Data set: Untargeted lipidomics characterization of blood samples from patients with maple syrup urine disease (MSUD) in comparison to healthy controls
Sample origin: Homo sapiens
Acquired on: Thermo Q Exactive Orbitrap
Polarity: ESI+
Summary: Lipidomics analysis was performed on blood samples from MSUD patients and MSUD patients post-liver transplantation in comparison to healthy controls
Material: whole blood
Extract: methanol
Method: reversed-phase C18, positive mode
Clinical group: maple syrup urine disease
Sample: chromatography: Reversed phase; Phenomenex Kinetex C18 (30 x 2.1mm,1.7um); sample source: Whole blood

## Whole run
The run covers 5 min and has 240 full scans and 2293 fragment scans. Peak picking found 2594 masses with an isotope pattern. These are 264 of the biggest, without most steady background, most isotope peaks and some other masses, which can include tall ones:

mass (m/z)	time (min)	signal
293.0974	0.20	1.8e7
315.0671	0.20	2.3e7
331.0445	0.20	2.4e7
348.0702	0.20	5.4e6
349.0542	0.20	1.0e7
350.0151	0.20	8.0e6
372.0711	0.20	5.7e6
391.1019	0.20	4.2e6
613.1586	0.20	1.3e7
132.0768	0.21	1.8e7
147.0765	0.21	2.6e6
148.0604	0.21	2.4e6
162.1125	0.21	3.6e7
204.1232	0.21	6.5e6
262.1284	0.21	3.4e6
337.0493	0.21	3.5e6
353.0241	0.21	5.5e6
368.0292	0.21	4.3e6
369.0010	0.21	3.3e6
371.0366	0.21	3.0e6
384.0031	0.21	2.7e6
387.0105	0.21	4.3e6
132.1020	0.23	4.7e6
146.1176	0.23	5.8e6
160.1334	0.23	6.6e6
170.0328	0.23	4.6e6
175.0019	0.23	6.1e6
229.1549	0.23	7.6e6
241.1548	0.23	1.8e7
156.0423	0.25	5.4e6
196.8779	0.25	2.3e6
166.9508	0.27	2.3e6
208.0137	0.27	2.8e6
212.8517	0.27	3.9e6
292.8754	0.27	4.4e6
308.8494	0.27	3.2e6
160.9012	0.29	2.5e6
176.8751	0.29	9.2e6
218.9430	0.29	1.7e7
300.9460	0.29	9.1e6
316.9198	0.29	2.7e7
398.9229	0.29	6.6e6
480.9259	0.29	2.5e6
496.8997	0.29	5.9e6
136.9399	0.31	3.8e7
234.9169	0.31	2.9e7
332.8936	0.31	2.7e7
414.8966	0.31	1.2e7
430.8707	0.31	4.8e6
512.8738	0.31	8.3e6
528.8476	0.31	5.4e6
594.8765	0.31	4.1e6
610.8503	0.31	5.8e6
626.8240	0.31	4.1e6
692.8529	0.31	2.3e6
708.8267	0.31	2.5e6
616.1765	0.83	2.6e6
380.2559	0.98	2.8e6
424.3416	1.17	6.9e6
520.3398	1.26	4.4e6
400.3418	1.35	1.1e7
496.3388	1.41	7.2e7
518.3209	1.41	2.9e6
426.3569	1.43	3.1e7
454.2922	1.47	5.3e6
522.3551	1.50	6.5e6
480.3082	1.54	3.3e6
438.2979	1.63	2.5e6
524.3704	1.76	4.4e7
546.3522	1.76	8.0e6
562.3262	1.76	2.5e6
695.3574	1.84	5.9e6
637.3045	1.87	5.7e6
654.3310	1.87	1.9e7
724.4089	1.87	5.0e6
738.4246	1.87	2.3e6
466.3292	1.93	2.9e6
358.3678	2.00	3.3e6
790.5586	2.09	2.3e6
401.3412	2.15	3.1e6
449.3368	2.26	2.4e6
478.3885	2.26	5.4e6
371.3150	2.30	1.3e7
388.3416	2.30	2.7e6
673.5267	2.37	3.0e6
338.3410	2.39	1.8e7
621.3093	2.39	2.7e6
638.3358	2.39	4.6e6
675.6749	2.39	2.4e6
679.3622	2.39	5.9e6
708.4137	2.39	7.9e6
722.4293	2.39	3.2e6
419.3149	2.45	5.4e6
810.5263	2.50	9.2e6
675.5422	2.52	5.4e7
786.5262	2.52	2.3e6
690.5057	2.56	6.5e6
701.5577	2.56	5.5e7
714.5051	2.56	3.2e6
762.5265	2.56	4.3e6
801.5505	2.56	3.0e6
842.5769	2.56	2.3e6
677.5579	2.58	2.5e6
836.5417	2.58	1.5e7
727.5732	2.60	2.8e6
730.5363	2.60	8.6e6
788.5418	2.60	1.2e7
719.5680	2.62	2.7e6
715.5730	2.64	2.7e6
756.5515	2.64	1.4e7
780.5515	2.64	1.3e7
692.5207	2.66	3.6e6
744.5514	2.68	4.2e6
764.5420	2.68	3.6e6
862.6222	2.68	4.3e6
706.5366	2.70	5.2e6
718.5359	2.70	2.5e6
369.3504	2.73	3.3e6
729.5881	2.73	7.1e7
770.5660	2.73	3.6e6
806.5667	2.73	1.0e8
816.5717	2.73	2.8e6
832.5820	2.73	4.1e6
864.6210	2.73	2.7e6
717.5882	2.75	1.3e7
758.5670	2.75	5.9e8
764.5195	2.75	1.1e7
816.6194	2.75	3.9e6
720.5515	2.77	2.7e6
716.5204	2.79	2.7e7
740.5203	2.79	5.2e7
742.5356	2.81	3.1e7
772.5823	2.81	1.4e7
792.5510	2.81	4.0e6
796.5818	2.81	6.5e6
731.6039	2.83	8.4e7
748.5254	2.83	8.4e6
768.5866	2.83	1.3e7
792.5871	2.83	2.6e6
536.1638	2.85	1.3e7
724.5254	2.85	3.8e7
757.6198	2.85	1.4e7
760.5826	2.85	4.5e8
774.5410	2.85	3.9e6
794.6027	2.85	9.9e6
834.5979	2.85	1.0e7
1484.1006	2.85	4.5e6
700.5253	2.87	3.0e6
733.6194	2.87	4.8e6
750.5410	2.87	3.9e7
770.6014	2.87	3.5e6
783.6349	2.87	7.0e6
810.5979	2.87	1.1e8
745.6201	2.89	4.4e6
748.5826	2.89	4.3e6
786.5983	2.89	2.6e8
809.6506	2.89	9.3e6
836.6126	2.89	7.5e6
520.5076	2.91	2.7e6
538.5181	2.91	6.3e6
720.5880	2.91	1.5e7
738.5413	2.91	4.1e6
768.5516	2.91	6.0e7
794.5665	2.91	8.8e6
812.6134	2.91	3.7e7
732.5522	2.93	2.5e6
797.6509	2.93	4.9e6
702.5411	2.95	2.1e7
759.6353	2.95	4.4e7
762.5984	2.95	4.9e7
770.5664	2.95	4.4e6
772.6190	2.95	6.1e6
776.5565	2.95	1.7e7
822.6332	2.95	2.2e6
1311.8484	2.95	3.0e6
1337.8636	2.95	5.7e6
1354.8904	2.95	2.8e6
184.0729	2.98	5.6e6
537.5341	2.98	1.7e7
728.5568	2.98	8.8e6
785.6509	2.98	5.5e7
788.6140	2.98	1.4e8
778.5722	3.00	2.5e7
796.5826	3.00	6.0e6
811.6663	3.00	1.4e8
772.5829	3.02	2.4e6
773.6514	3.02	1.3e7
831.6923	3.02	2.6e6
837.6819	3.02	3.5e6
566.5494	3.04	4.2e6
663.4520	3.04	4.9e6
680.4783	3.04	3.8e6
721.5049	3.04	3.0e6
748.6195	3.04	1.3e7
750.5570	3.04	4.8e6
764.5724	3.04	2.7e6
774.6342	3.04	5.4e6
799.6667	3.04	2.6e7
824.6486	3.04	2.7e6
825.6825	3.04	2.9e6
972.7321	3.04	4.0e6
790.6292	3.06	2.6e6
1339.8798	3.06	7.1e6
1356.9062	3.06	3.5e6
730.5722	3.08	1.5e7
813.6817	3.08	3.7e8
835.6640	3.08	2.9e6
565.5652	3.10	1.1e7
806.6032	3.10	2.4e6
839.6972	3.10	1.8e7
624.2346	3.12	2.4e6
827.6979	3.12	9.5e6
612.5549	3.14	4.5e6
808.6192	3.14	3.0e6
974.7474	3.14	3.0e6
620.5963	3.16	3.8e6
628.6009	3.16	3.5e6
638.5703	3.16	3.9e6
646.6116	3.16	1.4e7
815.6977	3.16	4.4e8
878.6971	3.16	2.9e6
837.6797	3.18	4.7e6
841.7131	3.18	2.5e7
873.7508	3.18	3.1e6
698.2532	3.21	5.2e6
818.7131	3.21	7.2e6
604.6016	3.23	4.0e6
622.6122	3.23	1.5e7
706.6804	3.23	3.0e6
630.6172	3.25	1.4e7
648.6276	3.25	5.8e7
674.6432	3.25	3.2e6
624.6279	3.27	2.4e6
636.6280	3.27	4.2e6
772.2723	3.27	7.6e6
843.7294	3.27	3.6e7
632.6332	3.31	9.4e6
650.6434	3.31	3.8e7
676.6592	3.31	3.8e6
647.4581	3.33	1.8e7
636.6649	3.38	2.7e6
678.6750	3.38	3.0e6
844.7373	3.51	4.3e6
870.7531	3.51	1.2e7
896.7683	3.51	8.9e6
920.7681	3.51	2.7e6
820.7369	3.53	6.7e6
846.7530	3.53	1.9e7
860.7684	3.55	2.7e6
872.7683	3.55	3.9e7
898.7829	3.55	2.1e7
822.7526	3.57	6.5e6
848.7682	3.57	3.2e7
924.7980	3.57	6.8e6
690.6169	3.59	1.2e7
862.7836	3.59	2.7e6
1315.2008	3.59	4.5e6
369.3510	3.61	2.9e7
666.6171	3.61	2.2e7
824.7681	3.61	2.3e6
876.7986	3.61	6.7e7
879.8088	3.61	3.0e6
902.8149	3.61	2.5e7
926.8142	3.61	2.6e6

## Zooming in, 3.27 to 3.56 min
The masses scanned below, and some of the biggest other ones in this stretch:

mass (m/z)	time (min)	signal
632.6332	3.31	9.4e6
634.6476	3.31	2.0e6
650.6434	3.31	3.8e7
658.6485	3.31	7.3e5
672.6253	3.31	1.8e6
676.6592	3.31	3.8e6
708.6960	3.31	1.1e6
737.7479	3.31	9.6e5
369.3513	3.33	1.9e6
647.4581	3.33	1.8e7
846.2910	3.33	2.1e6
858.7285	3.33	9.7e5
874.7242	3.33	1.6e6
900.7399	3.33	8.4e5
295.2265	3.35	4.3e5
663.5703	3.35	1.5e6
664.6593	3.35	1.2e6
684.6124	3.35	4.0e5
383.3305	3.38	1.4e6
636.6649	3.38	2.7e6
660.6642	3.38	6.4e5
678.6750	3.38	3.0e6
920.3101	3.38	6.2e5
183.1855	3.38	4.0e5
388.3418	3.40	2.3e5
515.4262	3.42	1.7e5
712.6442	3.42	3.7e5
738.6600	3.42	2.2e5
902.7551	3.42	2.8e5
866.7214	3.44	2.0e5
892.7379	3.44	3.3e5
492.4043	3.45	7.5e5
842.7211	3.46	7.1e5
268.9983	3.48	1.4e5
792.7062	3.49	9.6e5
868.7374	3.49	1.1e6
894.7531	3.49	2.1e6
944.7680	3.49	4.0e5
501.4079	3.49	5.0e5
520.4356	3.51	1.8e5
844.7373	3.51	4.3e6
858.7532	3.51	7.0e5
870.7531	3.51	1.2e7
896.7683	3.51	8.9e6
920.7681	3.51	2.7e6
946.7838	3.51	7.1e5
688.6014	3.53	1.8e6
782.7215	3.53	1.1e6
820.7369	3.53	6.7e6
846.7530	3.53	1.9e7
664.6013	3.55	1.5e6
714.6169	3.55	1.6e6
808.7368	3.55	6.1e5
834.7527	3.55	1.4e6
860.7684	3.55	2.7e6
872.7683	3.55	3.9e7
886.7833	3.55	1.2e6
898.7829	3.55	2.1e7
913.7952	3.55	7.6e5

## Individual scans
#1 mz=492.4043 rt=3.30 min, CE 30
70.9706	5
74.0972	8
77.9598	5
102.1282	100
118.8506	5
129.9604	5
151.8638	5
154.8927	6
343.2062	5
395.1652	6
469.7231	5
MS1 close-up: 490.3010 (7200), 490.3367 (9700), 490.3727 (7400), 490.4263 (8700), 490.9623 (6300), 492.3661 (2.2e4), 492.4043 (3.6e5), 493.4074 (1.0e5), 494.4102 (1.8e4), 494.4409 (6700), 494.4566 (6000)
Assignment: Ion formula probably C30H54NO4+. A better scan would help confirm this. Confidence 0.78.

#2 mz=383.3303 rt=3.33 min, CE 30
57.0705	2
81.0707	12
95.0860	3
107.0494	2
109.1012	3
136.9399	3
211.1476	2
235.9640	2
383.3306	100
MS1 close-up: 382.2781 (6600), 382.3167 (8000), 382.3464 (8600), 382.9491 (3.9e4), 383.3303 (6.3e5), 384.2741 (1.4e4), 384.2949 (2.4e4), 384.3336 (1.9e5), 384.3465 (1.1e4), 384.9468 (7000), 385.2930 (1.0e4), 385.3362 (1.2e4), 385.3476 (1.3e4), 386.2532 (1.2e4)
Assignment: The ion is C27H43O+. Confidence 0.91.
Fragment ions: 383.3306 C27H43O+ (precursor); 109.1012 C8H13+; 107.0494 C7H7O+; 95.0860 C7H11+; 81.0707 C6H9+; 57.0705 C4H9+

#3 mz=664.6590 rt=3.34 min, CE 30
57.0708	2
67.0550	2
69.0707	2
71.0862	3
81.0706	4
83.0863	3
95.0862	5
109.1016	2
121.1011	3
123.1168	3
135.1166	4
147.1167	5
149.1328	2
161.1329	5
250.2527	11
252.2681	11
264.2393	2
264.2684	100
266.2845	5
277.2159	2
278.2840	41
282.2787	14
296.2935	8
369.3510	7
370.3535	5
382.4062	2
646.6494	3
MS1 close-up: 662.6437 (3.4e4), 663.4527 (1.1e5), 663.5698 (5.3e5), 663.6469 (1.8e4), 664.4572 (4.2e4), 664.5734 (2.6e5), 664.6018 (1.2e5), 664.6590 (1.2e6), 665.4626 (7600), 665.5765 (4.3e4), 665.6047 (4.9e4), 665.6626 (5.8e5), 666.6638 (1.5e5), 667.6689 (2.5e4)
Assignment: Cer 43:1;O2, C43H85NO3, [M+H]+; ceramide by its class-specific fragments.
Fragment ions: 266.2845 C18H36N+; 264.2684 C18H34N+; 250.2527 C17H32N+; 161.1329 C12H17+; 147.1167 C11H15+; 95.0862 C7H11+; 81.0706 C6H9+

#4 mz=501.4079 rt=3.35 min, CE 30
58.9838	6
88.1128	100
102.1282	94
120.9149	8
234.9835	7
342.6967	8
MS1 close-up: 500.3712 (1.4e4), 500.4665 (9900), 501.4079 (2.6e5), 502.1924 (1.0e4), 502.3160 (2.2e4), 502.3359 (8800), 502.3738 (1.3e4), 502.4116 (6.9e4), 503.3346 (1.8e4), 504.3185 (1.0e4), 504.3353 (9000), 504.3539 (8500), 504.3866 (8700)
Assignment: Ranked ion formulas (unconfirmed): C28H57N2O3S+ 0.23.

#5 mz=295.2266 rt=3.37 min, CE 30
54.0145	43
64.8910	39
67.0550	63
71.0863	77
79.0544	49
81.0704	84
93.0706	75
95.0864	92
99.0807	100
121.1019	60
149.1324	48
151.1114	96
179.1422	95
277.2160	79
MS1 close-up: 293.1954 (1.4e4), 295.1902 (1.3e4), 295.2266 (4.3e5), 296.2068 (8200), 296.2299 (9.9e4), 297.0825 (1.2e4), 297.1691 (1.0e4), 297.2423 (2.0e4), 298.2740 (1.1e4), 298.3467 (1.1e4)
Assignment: The ion is C18H31O3+. Confidence 1.00.
Fragment ions: 149.1324 C11H17+; 121.1019 C9H13+; 99.0807 C6H11O+; 95.0864 C7H11+; 93.0706 C7H9+; 81.0704 C6H9+; 79.0544 C6H7+; 71.0863 C5H11+; 67.0550 C5H7+

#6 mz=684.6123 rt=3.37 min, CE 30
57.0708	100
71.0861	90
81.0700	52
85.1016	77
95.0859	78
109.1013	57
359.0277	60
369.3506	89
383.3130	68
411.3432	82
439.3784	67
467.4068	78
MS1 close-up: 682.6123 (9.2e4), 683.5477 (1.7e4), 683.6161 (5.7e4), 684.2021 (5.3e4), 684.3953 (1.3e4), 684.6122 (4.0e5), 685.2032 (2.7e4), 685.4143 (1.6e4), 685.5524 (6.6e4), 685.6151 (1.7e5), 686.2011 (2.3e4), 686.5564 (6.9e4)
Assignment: Ion formula probably C41H82NO6+.
Fragment ions: 439.3784 C27H51O4+; 109.1013 C8H13+; 95.0859 C7H11+; 85.1016 C6H13+; 81.0700 C6H9+; 71.0861 C5H11+; 57.0708 C4H9+

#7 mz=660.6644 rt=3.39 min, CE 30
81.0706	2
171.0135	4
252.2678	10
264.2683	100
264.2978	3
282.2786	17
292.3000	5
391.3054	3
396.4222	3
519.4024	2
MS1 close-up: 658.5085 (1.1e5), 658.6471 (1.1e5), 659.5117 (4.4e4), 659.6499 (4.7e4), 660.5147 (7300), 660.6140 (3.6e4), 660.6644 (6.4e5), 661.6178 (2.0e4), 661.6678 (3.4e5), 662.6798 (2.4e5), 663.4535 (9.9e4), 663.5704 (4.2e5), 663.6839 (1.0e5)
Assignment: Lipid: Cer 18:1;O2/26:0 (C44H87NO3, [M+H-H2O]+). Double-bond positions are not determined.
Fragment ions: 292.3000 C20H38N+

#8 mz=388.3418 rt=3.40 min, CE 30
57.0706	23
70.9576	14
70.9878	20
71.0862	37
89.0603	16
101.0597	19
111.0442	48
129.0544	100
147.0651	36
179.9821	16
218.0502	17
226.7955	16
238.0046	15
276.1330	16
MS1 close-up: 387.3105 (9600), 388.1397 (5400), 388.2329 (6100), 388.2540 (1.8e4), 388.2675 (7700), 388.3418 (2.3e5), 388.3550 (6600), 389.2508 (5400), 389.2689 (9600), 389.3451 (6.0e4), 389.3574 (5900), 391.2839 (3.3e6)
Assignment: [M+NH4]+ of C22H42O4, probably Di(2-ethylhexyl) adipate, CCCCC(CC)COC(=O)CCCCC(=O)OCC(CC)CCCC. Confidence 0.89. Class: Fatty Acyls.
Fragment ions: 147.0651 C6H11O4+; 129.0544 C6H9O3+; 111.0442 C6H7O2+; 101.0597 C5H9O2+; 71.0862 C5H11+; 57.0706 C4H9+ (piece *CCCC)
Candidates for C22H42O4 [M+NH4]+, with the chance of each: 0.89 Di(2-ethylhexyl) adipate, CCCCC(CC)COC(=O)CCCCC(=O)OCC(CC)CCCC; 0.11 something else

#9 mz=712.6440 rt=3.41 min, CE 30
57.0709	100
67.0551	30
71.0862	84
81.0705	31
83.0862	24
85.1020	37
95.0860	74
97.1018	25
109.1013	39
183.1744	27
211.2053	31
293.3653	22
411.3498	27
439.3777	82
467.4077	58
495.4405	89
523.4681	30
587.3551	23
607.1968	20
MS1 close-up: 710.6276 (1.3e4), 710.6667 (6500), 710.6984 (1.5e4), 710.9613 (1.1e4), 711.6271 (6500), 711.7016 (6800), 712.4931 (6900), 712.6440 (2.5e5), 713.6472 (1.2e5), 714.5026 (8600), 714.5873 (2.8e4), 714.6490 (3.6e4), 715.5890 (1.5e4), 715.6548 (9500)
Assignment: Level 3: TG 40:0 | C43H82O6 | [M+NH4]+.
Fragment ions: 495.4405 C31H59O4+; 411.3498 C25H47O4+; 183.1744 C12H23O+; 109.1013 C8H13+; 97.1018 C7H13+; 95.0860 C7H11+; 85.1020 C6H13+; 83.0862 C6H11+; 81.0705 C6H9+; 71.0862 C5H11+; 67.0551 C5H7+; 57.0709 C4H9+

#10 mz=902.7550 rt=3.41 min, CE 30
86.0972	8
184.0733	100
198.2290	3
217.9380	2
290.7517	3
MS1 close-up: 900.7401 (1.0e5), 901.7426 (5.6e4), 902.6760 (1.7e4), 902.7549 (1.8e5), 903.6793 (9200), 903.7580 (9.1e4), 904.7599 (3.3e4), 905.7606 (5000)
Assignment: phosphatidylcholine; PC 44:0; C52H104NO8P; [M+H]+.
Fragment ions: 184.0733 C5H15NO4P+; 86.0972 C5H12N+

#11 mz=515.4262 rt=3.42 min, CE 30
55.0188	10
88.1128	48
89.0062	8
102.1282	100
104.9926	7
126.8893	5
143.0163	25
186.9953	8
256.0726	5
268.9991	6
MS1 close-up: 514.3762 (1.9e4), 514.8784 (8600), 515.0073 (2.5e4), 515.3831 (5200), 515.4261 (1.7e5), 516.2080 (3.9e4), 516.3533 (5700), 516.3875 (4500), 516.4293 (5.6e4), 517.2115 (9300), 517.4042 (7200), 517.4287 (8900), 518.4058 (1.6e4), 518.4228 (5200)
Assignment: Unknown.

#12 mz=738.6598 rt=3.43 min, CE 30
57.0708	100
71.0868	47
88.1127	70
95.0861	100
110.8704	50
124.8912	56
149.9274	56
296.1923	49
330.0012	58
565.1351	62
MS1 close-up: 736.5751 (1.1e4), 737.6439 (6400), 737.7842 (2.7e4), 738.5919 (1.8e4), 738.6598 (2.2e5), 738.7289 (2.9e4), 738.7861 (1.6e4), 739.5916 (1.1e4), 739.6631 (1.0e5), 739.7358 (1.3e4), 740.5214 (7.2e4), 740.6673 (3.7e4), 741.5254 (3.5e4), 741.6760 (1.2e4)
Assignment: Ion formula probably C45H88NO6+.

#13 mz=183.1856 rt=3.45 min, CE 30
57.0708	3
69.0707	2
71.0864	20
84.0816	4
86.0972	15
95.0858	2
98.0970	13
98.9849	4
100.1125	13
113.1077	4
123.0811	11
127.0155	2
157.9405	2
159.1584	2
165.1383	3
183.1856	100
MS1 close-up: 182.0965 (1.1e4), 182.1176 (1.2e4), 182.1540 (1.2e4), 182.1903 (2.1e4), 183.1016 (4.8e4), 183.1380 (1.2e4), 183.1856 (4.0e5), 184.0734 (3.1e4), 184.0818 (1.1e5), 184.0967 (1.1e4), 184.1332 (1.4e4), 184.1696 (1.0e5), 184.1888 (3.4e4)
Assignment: The ion is C11H23N2+. Confidence 0.95.
Fragment ions: 183.1856 C11H23N2+ (precursor); 113.1077 C6H13N2+ (C5H10 lost); 100.1125 C6H14N+ (C5H9N lost); 98.0970 C6H12N+ (C5H11N lost); 95.0858 C7H11+ (C4H12N2 lost); 86.0972 C5H12N+ (C6H11N lost); 84.0816 C5H10N+ (C6H13N lost); 71.0864 C5H11+; 69.0707 C5H9+; 57.0708 C4H9+
Candidates for C11H22N2 [M+H]+, with the chance of each: 0.10 N,N'-dipentylmethanediimine, CCCCCN=C=NCCCCC; 0.90 something else

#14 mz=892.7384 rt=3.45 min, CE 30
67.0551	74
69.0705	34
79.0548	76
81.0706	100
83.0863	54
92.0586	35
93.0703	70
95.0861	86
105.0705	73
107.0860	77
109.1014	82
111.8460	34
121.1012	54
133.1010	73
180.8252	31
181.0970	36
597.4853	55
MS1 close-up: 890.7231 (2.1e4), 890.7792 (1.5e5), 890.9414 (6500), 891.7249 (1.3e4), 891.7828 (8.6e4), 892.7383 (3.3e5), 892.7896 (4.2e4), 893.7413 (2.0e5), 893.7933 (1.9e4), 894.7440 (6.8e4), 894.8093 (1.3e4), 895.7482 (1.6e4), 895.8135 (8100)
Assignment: Ion formula probably C55H99NNaO6+. Another ion of the same compound would help confirm this. Confidence 0.80.
Fragment ions: 597.4853 C37H66NaO4+; 133.1010 C10H13+; 121.1012 C9H13+; 109.1014 C8H13+; 107.0860 C8H11+; 105.0705 C8H9+; 95.0861 C7H11+; 93.0703 C7H9+; 83.0863 C6H11+; 81.0706 C6H9+; 79.0548 C6H7+; 69.0705 C5H9+; 67.0551 C5H7+

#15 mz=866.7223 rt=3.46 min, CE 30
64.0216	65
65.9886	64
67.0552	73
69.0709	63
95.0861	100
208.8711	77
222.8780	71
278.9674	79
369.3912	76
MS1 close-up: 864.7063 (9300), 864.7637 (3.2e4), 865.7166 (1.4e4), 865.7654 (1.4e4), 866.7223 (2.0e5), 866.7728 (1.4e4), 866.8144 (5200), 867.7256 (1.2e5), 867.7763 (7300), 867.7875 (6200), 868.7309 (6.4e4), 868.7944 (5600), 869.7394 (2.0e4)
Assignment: Ion formula probably C55H96NO6+.

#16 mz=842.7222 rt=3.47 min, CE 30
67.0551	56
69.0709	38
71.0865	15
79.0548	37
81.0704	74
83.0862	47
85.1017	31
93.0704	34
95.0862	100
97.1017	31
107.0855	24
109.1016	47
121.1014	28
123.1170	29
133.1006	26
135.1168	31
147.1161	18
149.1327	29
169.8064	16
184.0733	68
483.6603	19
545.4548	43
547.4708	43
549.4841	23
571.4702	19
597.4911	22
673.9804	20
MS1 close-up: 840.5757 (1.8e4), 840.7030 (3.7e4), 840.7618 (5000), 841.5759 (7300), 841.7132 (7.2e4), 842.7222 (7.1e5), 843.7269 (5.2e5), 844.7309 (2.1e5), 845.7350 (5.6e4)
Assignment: [M+NH4]+ of TG 50:5, C53H92O6 (rule-based lipid annotation).
Fragment ions: 597.4911 C39H65O4+; 149.1327 C11H17+; 135.1168 C10H15+; 123.1170 C9H15+; 121.1014 C9H13+; 109.1016 C8H13+; 107.0855 C8H11+; 97.1017 C7H13+; 95.0862 C7H11+; 93.0704 C7H9+; 85.1017 C6H13+; 83.0862 C6H11+; 81.0704 C6H9+; 79.0548 C6H7+; 71.0865 C5H11+; 69.0709 C5H9+; 67.0551 C5H7+

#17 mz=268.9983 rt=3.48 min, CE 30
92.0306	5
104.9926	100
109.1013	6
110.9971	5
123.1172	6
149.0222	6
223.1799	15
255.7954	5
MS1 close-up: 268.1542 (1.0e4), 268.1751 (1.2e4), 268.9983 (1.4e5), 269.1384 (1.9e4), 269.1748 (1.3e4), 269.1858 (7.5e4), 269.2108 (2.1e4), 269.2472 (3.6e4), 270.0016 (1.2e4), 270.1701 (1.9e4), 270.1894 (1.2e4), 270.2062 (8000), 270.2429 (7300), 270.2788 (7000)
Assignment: No annotation. The spectrum may be mixed.

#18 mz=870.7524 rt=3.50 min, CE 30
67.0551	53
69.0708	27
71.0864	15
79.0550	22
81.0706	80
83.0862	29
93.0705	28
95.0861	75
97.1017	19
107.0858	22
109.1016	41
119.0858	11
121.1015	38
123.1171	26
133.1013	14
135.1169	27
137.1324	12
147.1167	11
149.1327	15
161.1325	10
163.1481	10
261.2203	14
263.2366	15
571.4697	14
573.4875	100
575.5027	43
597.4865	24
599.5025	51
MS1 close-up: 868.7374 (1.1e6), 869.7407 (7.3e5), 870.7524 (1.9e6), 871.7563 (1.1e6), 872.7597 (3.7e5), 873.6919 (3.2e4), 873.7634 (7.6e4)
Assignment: Lipid: TG 52:5 (C55H96O6, [M+NH4]+).
Fragment ions: 573.4875 C37H65O4+; 163.1481 C12H19+; 161.1325 C12H17+; 149.1327 C11H17+; 147.1167 C11H15+; 137.1324 C10H17+; 135.1169 C10H15+; 133.1013 C10H13+; 123.1171 C9H15+; 121.1015 C9H13+; 119.0858 C9H11+; 109.1016 C8H13+; 107.0858 C8H11+; 97.1017 C7H13+; 95.0861 C7H11+; 93.0705 C7H9+; 83.0862 C6H11+; 81.0706 C6H9+; 79.0550 C6H7+; 71.0864 C5H11+; 69.0708 C5H9+; 67.0551 C5H7+

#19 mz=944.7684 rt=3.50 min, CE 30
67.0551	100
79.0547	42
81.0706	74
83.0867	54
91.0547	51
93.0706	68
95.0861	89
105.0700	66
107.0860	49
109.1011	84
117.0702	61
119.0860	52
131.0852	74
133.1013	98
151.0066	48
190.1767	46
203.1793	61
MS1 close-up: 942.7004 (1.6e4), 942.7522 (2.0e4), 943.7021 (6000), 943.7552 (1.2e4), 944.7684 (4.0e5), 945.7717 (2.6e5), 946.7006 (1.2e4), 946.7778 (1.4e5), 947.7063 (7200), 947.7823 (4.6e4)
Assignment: Ion formula probably C61H102NO6+.
Fragment ions: 203.1793 C15H23+; 133.1013 C10H13+; 131.0852 C10H11+; 119.0860 C9H11+; 117.0702 C9H9+; 109.1011 C8H13+; 107.0860 C8H11+; 105.0700 C8H9+; 95.0861 C7H11+; 93.0706 C7H9+; 91.0547 C7H7+; 83.0867 C6H11+; 81.0706 C6H9+; 79.0547 C6H7+; 67.0551 C5H7+

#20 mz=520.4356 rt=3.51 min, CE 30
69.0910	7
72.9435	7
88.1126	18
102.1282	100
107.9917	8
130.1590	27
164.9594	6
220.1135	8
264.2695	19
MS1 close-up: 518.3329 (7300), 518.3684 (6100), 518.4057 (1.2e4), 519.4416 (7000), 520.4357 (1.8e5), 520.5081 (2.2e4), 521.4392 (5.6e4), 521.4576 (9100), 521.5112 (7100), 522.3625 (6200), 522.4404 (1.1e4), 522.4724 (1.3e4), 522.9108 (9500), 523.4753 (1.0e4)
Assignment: Precursor ion composition C32H58NO4+; no structure assigned.
Fragment ions: 264.2695 C18H34N+; 130.1590 C8H20N+; 102.1282 C6H16N+; 88.1126 C5H14N+

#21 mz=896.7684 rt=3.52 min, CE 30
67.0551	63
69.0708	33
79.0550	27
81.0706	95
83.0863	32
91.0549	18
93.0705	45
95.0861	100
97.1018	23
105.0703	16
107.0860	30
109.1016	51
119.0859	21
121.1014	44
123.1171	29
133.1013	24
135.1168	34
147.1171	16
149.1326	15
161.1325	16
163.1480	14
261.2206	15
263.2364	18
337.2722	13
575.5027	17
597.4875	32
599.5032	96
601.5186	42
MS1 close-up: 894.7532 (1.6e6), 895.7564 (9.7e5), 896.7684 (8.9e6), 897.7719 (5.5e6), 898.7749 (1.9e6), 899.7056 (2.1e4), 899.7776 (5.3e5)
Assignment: [M+NH4]+ of TG 54:6, C57H98O6 (rule-based lipid annotation).
Fragment ions: 601.5186 C39H69O4+; 599.5032 C39H67O4+; 597.4875 C39H65O4+; 163.1480 C12H19+; 161.1325 C12H17+; 149.1326 C11H17+; 147.1171 C11H15+; 135.1168 C10H15+; 133.1013 C10H13+; 123.1171 C9H15+; 121.1014 C9H13+; 119.0859 C9H11+; 109.1016 C8H13+; 107.0860 C8H11+; 105.0703 C8H9+; 97.1018 C7H13+; 95.0861 C7H11+; 93.0705 C7H9+; 91.0549 C7H7+; 83.0863 C6H11+; 81.0706 C6H9+; 79.0550 C6H7+; 69.0708 C5H9+; 67.0551 C5H7+

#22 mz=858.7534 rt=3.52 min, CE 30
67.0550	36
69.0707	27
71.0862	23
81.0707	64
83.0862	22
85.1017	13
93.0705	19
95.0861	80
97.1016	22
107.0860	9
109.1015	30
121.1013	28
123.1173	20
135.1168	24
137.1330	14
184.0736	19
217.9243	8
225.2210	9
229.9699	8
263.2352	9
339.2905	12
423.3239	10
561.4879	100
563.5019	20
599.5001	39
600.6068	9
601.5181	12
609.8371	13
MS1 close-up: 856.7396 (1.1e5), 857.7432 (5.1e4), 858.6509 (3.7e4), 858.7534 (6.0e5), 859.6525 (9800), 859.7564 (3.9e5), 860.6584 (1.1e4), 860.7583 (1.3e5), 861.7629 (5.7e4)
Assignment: Ion C54H100NO6+, likely [M+NH4]+ of C54H96O6; structure open. Confidence 0.95.
Fragment ions: 561.4879 C36H65O4+; 339.2905 C21H39O3+; 137.1330 C10H17+; 135.1168 C10H15+; 123.1173 C9H15+; 121.1013 C9H13+; 109.1015 C8H13+; 107.0860 C8H11+; 97.1016 C7H13+; 95.0861 C7H11+; 93.0705 C7H9+; 85.1017 C6H13+; 83.0862 C6H11+; 81.0707 C6H9+; 71.0862 C5H11+; 69.0707 C5H9+; 67.0550 C5H7+

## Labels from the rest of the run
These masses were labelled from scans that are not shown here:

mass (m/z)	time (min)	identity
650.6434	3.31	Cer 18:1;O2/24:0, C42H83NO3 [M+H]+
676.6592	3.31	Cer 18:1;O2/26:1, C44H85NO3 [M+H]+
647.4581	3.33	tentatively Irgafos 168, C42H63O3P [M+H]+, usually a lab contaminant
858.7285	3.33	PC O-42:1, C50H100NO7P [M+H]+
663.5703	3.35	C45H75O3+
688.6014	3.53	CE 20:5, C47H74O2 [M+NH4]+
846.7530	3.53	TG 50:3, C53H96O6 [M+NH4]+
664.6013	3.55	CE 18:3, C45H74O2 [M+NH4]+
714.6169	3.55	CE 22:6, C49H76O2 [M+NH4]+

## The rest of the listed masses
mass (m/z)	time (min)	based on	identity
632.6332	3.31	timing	probably [M+H-H2O]+ of the molecule that gives 650.6434 (Cer 18:1;O2/24:0)
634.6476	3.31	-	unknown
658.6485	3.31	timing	probably [M+H-H2O]+ of the molecule that gives 676.6592 (Cer 18:1;O2/26:1)
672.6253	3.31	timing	probably [M+Na]+ of the molecule that gives 650.6434 (Cer 18:1;O2/24:0)
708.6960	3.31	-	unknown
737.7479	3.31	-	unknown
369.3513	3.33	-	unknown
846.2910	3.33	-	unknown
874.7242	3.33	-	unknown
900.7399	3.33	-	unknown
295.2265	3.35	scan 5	C18H31O3+
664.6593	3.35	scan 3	Cer 43:1;O2, C43H85NO3 [M+H]+
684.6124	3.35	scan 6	tentatively C41H82NO6+
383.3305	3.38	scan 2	C27H43O+
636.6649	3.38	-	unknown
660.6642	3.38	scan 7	Cer 18:1;O2/26:0, C44H87NO3 [M+H-H2O]+
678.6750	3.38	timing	probably [M+H]+ of the molecule that gives 660.6642 (Cer 18:1;O2/26:0)
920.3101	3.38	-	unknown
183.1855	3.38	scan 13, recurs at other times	C11H23N2+ (perhaps background, or a peak's tail)
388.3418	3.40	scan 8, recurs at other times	likely Di(2-ethylhexyl) adipate, C22H42O4 [M+NH4]+, usually a lab contaminant (perhaps background, or a peak's tail)
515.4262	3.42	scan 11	unknown
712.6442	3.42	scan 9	TG 40:0, C43H82O6 [M+NH4]+
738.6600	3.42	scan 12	tentatively C45H88NO6+
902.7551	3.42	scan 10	PC 44:0, C52H104NO8P [M+H]+
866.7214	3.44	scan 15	tentatively C55H96NO6+
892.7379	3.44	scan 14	tentatively C55H99NNaO6+
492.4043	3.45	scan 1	tentatively C30H54NO4+
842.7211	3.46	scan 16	TG 50:5, C53H92O6 [M+NH4]+
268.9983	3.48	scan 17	unknown
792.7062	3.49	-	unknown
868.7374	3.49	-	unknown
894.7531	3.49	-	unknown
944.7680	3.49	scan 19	tentatively C61H102NO6+
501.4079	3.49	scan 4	unknown
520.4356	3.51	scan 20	C32H58NO4+
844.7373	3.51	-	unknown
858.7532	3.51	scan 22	probably C54H96O6 [M+NH4]+
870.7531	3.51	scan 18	TG 52:5, C55H96O6 [M+NH4]+
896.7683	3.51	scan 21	TG 54:6, C57H98O6 [M+NH4]+
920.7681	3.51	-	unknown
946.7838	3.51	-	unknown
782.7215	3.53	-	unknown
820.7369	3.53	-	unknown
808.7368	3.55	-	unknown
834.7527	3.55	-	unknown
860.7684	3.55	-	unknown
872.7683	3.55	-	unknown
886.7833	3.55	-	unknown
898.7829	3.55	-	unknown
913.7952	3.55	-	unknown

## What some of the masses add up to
- At 3.31 min, 3 masses probably come from one molecule, Cer 18:1;O2/24:0 (C42H83NO3): 650.6434 [M+H]+, 672.6253 [M+Na]+ and 632.6332 [M+H-H2O]+.
- At 3.31 min, 2 masses probably come from one molecule, Cer 18:1;O2/26:1 (C44H85NO3): 676.6592 [M+H]+ and 658.6485 [M+H-H2O]+.
- At 3.38 min, 2 masses probably come from one molecule, Cer 18:1;O2/26:0 (C44H87NO3): 660.6642 [M+H-H2O]+ and 678.6750 [M+H]+.